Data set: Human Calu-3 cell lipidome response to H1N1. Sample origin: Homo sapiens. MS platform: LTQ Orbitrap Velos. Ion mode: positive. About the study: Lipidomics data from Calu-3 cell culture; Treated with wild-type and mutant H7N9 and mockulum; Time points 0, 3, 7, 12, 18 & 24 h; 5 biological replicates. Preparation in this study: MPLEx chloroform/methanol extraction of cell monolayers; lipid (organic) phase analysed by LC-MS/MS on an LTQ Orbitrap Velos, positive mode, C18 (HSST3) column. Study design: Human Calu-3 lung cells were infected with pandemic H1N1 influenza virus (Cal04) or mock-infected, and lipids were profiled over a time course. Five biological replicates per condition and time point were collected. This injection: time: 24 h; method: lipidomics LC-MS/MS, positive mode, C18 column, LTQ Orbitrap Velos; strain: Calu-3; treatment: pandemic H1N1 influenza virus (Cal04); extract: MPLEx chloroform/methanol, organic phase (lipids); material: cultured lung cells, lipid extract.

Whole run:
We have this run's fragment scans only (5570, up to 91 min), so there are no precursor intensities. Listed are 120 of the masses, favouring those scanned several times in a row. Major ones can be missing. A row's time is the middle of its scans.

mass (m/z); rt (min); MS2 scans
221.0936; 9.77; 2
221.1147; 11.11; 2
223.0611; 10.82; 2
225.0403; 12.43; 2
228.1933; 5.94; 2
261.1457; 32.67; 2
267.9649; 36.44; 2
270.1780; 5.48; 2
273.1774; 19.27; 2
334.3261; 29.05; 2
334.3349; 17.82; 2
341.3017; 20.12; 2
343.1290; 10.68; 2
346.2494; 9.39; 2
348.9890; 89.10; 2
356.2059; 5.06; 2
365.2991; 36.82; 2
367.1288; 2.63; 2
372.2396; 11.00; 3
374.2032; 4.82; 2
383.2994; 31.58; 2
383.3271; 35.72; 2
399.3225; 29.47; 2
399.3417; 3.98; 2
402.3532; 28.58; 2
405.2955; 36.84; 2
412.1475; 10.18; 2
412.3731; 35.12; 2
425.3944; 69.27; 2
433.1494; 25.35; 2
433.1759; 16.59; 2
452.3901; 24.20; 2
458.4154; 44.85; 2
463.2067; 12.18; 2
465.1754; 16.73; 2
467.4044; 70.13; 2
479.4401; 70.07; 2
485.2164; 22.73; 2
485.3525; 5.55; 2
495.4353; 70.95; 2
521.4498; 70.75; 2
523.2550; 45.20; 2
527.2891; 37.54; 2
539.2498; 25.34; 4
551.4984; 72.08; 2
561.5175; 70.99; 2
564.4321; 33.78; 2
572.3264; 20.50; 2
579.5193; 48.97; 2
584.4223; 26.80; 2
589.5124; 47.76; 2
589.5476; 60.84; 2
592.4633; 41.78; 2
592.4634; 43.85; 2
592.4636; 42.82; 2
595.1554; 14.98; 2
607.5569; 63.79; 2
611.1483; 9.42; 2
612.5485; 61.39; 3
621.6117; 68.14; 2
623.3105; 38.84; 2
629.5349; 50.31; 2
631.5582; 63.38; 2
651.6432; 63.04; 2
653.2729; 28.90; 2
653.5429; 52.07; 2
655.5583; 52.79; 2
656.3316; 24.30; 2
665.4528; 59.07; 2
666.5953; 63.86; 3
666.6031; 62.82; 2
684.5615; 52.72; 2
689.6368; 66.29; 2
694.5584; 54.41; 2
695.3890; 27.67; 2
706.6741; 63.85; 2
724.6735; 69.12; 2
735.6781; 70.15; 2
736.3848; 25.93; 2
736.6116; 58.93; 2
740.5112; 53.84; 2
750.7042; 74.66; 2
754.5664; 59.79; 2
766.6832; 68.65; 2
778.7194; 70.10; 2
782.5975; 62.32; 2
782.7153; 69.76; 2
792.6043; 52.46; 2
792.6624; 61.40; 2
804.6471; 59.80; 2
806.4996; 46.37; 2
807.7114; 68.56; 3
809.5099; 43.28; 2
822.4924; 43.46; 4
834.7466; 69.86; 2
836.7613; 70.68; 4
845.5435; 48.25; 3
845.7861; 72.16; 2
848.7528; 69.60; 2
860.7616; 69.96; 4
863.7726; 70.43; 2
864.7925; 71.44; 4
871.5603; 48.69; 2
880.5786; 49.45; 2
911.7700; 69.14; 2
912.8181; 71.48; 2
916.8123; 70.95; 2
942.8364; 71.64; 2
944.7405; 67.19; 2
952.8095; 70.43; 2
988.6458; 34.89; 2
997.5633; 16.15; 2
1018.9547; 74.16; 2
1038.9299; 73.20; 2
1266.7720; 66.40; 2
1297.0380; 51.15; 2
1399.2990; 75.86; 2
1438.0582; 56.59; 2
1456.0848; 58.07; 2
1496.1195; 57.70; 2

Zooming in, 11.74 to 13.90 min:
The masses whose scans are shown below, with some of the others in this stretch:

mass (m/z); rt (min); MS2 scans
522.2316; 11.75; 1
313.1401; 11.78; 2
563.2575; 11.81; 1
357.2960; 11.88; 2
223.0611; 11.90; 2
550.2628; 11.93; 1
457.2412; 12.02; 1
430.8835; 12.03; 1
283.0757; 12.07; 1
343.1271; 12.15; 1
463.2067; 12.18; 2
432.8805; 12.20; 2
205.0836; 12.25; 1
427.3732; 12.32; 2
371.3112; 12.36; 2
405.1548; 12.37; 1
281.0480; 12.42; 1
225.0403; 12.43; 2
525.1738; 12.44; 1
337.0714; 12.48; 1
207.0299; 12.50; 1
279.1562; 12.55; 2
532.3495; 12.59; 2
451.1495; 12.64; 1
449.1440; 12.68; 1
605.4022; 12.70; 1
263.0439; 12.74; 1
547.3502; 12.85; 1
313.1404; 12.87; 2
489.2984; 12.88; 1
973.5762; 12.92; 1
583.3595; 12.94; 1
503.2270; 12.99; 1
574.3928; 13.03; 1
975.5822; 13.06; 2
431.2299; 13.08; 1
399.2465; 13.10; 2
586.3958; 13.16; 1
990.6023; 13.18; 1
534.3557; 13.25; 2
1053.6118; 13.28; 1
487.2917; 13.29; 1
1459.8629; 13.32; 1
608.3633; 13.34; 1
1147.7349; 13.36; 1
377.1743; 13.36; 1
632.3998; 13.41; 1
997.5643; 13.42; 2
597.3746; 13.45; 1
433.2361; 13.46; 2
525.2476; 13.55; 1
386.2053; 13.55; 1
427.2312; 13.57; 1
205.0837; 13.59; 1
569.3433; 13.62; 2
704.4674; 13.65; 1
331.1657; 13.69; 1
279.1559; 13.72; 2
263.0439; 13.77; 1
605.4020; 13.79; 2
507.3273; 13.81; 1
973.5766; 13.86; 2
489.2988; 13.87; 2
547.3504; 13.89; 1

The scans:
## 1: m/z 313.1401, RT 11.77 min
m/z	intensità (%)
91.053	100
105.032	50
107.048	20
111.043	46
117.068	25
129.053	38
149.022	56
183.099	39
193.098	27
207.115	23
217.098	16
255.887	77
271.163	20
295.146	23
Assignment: C19H21O4+; most likely C19H20O4 as [M+H]+. No structure assigned.
Annotated peaks:
91.053: C7H7+
105.032: C7H5O+
107.048: C7H7O+
111.043: C6H7O2+
117.068: C9H9+
129.053: C6H9O3+
149.022: C8H5O3+
183.099: C10H15O3+
193.098: C15H13+
207.115: C16H15+

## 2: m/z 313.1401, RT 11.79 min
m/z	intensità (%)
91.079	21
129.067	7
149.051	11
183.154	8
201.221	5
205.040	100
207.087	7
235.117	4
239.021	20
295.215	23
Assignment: Best ion formula, uncertain: C19H21O4+. A better scan would help confirm this. Some main peaks are unassigned, so the spectrum may be mixed.

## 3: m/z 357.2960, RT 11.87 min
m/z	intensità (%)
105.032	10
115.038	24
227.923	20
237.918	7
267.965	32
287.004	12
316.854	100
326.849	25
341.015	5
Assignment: Best ion formula, uncertain: C21H41O4+.

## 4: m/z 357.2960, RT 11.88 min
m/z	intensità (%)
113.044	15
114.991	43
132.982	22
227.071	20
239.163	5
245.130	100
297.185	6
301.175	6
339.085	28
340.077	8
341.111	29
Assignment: Composition C21H41O4+; not identified further. A better scan would help confirm this. Some main peaks are unassigned, so the spectrum may be mixed.

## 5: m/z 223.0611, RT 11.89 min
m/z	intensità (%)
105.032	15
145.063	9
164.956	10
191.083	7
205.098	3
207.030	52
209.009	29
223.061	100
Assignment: Likely siloxane background ion.

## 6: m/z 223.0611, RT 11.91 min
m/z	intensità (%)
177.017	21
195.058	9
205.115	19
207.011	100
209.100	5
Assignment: Likely iron adduct ion: FeC8H18NONa+.

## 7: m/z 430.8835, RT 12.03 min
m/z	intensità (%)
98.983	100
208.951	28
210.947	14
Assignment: Likely inorganic or metal-containing ion.

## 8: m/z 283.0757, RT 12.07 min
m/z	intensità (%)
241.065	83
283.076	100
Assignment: Tentative formulas, best first: C17H15O2S+ 0.59; C11H16NaO7+ 0.18. Precursor loses C2H2O to 241.065.

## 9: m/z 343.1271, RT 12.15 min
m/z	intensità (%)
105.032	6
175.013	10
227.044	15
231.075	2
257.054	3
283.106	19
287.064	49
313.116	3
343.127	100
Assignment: Tentative formulas, best first: C16H24O6P+ 0.68; C21H20NaO3+ 0.26. The first would be C16H23O6P as [M+H]+. Assuming C16H24O6P+: fragment formulas: 313.116 C15H22O5P+, 287.064 C12H16O6P+, 283.106 C14H20O4P+, 257.054 C11H14O5P+, 231.075 C10H16O4P+, 227.044 C10H12O4P+, 175.013 C6H8O4P+, 105.032 C7H5O+. Precursor loses C4H8 to 287.064, C2H4O2 to 283.106.

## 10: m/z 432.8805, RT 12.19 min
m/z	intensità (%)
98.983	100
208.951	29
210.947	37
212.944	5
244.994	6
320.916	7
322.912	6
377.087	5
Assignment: Likely inorganic or metal-containing ion.

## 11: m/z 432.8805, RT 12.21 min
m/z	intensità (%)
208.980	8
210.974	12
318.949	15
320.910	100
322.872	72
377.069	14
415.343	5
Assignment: Likely inorganic or metal-containing ion.

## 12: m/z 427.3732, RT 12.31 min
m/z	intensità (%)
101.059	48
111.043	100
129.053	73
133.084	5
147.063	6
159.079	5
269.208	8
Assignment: C26H51O4+; most likely C26H50O4 as [M+H]+. No structure assigned.
Annotated peaks:
101.059: C5H9O2+
111.043: C6H7O2+
129.053: C6H9O3+
147.063: C6H11O4+
269.208: C16H29O3+
Structure candidates for C26H50O4 [M+H]+, most likely first:
bis(8-methylnonyl) hexanedioate, CC(C)CCCCCCCOC(=O)CCCCC(=O)OCCCCCCCC(C)C (21%)
didecyl hexanedioate, CCCCCCCCCCOC(=O)CCCCC(=O)OCCCCCCCCCC (8%)
bis(5-methyl-2-propan-2-ylhexyl) hexanedioate, CC(C)CCC(COC(=O)CCCCC(=O)OCC(CCC(C)C)C(C)C)C(C)C (3%)
something else (68%)

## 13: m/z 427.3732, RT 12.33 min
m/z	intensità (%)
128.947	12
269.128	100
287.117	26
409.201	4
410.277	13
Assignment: Composition C26H51O4+; not identified further. A better scan would help confirm this. Some main peaks are unassigned, so the spectrum may be mixed.

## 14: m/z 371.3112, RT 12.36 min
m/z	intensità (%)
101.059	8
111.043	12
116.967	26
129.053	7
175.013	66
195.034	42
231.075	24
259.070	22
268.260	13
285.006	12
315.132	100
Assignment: C22H43O4+; most likely C22H42O4 as [M+H]+. No structure assigned. Some main peaks are unassigned, so the spectrum may be mixed.

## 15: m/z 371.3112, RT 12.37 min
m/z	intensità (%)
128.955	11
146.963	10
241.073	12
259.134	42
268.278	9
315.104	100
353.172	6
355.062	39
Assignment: Best ion formula, uncertain: C22H43O4+. A better scan would help confirm this. Some main peaks are unassigned, so the spectrum may be mixed.

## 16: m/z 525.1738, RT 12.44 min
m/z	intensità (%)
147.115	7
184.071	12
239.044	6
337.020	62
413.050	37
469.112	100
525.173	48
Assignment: Best ion formula, uncertain: C25H35O8P2+.
Annotated peaks:
147.115: C11H15+
239.044: C11H12O4P+
337.020: C11H15O8P2+
413.050: C17H19O8P2+
469.112: C21H27O8P2+ (loss of C4H8)
525.173: precursor
Structure candidates for C25H34O8P2 [M+H]+, most likely first:
CC(C)(C)c1ccc(OP2(=O)OCC3(COP(=O)(Oc4ccccc4)OC3)CO2)c(C(C)(C)C)c1 (in silico) (13%)
something else (87%)

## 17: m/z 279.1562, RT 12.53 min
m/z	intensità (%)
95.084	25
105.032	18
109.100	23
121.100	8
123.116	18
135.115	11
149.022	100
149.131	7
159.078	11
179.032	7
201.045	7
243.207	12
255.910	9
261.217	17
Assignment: C16H23O4+; most likely C16H22O4 as [M+H]+. No structure assigned.
Annotated peaks:
95.084: C7H11+
105.032: C7H5O+
109.100: C8H13+
121.100: C9H13+
123.116: C9H15+
135.115: C10H15+
149.022: C8H5O3+
149.131: C11H17+
159.078: C11H11O+
179.032: C9H7O4+

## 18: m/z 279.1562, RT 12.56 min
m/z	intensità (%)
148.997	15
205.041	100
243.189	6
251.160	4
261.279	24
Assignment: Composition C16H23O4+; not identified further. A better scan would help confirm this. Some main peaks are unassigned, so the spectrum may be mixed.

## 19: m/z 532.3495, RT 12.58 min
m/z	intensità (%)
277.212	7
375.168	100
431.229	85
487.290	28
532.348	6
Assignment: Tentative formulas, best first: C31H51NO4P+ 0.30. Precursor loses C2H7N to 487.290.

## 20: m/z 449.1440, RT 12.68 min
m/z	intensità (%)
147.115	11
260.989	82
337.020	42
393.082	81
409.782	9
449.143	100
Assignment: Precursor loses C4H8 to 393.082. Small ions: 147.115 C11H15+.

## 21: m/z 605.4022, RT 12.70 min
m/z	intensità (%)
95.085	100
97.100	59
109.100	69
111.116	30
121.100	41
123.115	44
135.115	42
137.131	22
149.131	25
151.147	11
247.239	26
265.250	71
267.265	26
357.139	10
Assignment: Tentative formulas, best first: C32H61O8S+ 0.83. The first would be C32H60O8S as [M+H]+. Assuming C32H61O8S+: assigned product ions: 267.265 C18H35O+, 265.250 C18H33O+, 247.239 C18H31+, 151.147 C11H19+, 149.131 C11H17+, 137.131 C10H17+, 135.115 C10H15+, 123.115 C9H15+, 121.100 C9H13+, 111.116 C8H15+, 109.100 C8H13+, 97.100 C7H13+, 95.085 C7H11+.

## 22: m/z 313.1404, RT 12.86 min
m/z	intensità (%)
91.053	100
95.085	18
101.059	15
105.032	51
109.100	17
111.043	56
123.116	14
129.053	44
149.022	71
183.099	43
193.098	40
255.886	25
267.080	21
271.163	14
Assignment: C19H21O4+; most likely C19H20O4 as [M+H]+. No structure assigned.
Annotated peaks:
91.053: C7H7+
95.085: C7H11+
101.059: C5H9O2+
105.032: C7H5O+
109.100: C8H13+
111.043: C6H7O2+
123.116: C9H15+
129.053: C6H9O3+
149.022: C8H5O3+
183.099: C10H15O3+
193.098: C15H13+

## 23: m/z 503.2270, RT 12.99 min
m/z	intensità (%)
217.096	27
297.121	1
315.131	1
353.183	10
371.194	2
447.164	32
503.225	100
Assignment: Tentative formulas, best first: C24H41O7P2+ 0.66. The first would be C24H40O7P2 as [M+H]+. Assuming C24H41O7P2+: peaks explained: 447.164 C20H33O7P2+, 353.183 C19H30O4P+, 297.121 C15H22O4P+, 217.096 C10H18O3P+. Precursor loses C4H8 to 447.164.

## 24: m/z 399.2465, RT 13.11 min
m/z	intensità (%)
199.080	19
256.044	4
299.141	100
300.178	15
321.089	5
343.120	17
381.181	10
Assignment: Best ion formula, uncertain: C18H40O7P+. A better scan would help confirm this. Some main peaks are unassigned, so the spectrum may be mixed.

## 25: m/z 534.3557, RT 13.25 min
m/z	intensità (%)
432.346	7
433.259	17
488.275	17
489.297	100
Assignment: Tentative formulas, best first: C31H52NO4S+ 0.21. Precursor loses C2H7N to 489.297.

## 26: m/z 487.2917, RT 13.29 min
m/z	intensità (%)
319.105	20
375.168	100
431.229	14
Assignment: C29H44O4P+; most likely C29H43O4P as [M+H]+. No structure assigned. Class: Organic phosphoric acids and derivatives.
Annotated peaks:
319.105: C17H20O4P+
375.168: C21H28O4P+
431.229: C25H36O4P+ (loss of C4H8)
Structure candidates for C29H43O4P [M+H]+, most likely first:
CC(C)(C)c1cc2c(c(C(C)(C)C)c1)OP(=O)(O)Oc1c(cc(C(C)(C)C)cc1C(C)(C)C)C2 (48%)
CC(C)(C)c1ccc2c(C(C)(C)C)c1Cc1c(C(C)(C)C)ccc(c1C(C)(C)C)OP(=O)(O)O2 (4%)
COP1(=O)Oc2c(cc(C(C)(C)C)cc2C(C)(C)C)-c2cc(C(C)(C)C)cc(C(C)(C)C)c2O1 (4%)
CC(C)(C)c1cc2c(c(C(C)(C)C)c1)Cc1c(cc(C(C)(C)C)cc1C(C)(C)C)OP(=O)(O)O2 (4%)
something else (40%)

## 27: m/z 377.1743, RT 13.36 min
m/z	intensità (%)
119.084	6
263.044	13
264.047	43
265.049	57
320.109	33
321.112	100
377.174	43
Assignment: Precursor loses C4H8 to 321.112. Small ions: 119.084 C9H11+.

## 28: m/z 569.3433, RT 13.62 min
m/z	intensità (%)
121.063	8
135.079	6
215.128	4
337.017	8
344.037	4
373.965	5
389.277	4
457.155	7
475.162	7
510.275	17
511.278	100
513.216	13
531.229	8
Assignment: Small ions: 135.079 C9H11O+, 121.063 C8H9O+.

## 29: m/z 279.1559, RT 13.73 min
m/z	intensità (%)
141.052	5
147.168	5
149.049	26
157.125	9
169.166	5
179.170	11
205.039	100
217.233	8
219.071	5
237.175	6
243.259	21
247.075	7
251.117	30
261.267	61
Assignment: Best ion formula, uncertain: C16H23O4+. A better scan would help confirm this. Some main peaks are unassigned, so the spectrum may be mixed.

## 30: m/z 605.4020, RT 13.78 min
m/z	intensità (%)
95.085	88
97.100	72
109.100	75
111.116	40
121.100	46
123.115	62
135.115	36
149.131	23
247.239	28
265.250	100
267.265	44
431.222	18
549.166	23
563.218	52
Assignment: Tentative formulas, best first: C32H61O8S+ 0.71. The first would be C32H60O8S as [M+H]+. Assuming C32H61O8S+: peaks explained: 267.265 C18H35O+, 265.250 C18H33O+, 247.239 C18H31+, 149.131 C11H17+, 135.115 C10H15+, 123.115 C9H15+, 121.100 C9H13+, 111.116 C8H15+, 109.100 C8H13+, 97.100 C7H13+, 95.085 C7H11+.

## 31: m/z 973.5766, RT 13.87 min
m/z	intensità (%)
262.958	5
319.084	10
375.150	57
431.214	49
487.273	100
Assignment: Best ion formula, uncertain: C58H87O8P2+. A better scan would help confirm this.

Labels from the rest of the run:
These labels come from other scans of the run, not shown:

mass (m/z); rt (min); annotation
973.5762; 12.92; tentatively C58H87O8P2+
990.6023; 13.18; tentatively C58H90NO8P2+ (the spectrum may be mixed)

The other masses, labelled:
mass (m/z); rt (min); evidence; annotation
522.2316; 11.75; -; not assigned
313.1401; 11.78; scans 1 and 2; probably C19H20O4 [M+H]+
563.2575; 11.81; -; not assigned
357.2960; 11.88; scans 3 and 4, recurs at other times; tentatively C21H41O4+ (perhaps background, or a peak's tail)
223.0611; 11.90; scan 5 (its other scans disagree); probably a siloxane background ion
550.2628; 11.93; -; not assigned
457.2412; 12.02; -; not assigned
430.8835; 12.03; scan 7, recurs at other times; probably an inorganic or metal-containing ion (perhaps background, or a peak's tail)
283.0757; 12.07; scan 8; not assigned
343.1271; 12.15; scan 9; not assigned
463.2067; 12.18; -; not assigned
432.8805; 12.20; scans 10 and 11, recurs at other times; probably an inorganic or metal-containing ion (perhaps background, or a peak's tail)
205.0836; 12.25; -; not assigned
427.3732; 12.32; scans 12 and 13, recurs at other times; probably C26H50O4 [M+H]+ (perhaps background, or a peak's tail)
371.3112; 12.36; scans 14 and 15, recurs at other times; probably C22H42O4 [M+H]+ (the spectrum may be mixed) (perhaps background, or a peak's tail)
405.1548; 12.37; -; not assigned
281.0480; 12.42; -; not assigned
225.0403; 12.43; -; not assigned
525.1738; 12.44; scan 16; tentatively C25H35O8P2+
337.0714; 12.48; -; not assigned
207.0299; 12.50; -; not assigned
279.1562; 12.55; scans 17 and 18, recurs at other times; probably C16H22O4 [M+H]+ (perhaps background, or a peak's tail)
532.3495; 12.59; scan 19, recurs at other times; not assigned (perhaps background, or a peak's tail)
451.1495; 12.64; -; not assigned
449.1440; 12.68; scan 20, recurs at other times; not assigned (perhaps background, or a peak's tail)
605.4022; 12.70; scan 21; not assigned
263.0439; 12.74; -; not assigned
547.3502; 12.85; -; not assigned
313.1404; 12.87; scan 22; probably C19H20O4 [M+H]+
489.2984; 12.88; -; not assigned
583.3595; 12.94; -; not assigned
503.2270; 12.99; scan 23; not assigned
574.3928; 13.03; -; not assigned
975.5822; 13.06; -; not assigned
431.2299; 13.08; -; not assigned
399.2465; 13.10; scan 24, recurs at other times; tentatively C18H40O7P+ (the spectrum may be mixed) (perhaps background, or a peak's tail)
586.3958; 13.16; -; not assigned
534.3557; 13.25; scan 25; not assigned
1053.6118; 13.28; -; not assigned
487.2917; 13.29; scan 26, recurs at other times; probably C29H43O4P [M+H]+ (perhaps background, or a peak's tail)
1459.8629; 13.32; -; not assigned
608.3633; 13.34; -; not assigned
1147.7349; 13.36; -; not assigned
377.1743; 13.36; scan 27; not assigned
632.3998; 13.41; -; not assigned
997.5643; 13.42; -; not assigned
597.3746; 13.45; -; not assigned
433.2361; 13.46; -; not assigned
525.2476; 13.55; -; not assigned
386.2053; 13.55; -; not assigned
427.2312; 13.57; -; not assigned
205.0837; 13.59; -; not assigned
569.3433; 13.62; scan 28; not assigned
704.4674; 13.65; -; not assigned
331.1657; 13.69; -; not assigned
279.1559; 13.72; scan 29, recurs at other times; tentatively C16H23O4+ (the spectrum may be mixed) (perhaps background, or a peak's tail)
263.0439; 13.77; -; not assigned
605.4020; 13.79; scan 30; not assigned
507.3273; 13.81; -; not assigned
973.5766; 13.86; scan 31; tentatively C58H87O8P2+
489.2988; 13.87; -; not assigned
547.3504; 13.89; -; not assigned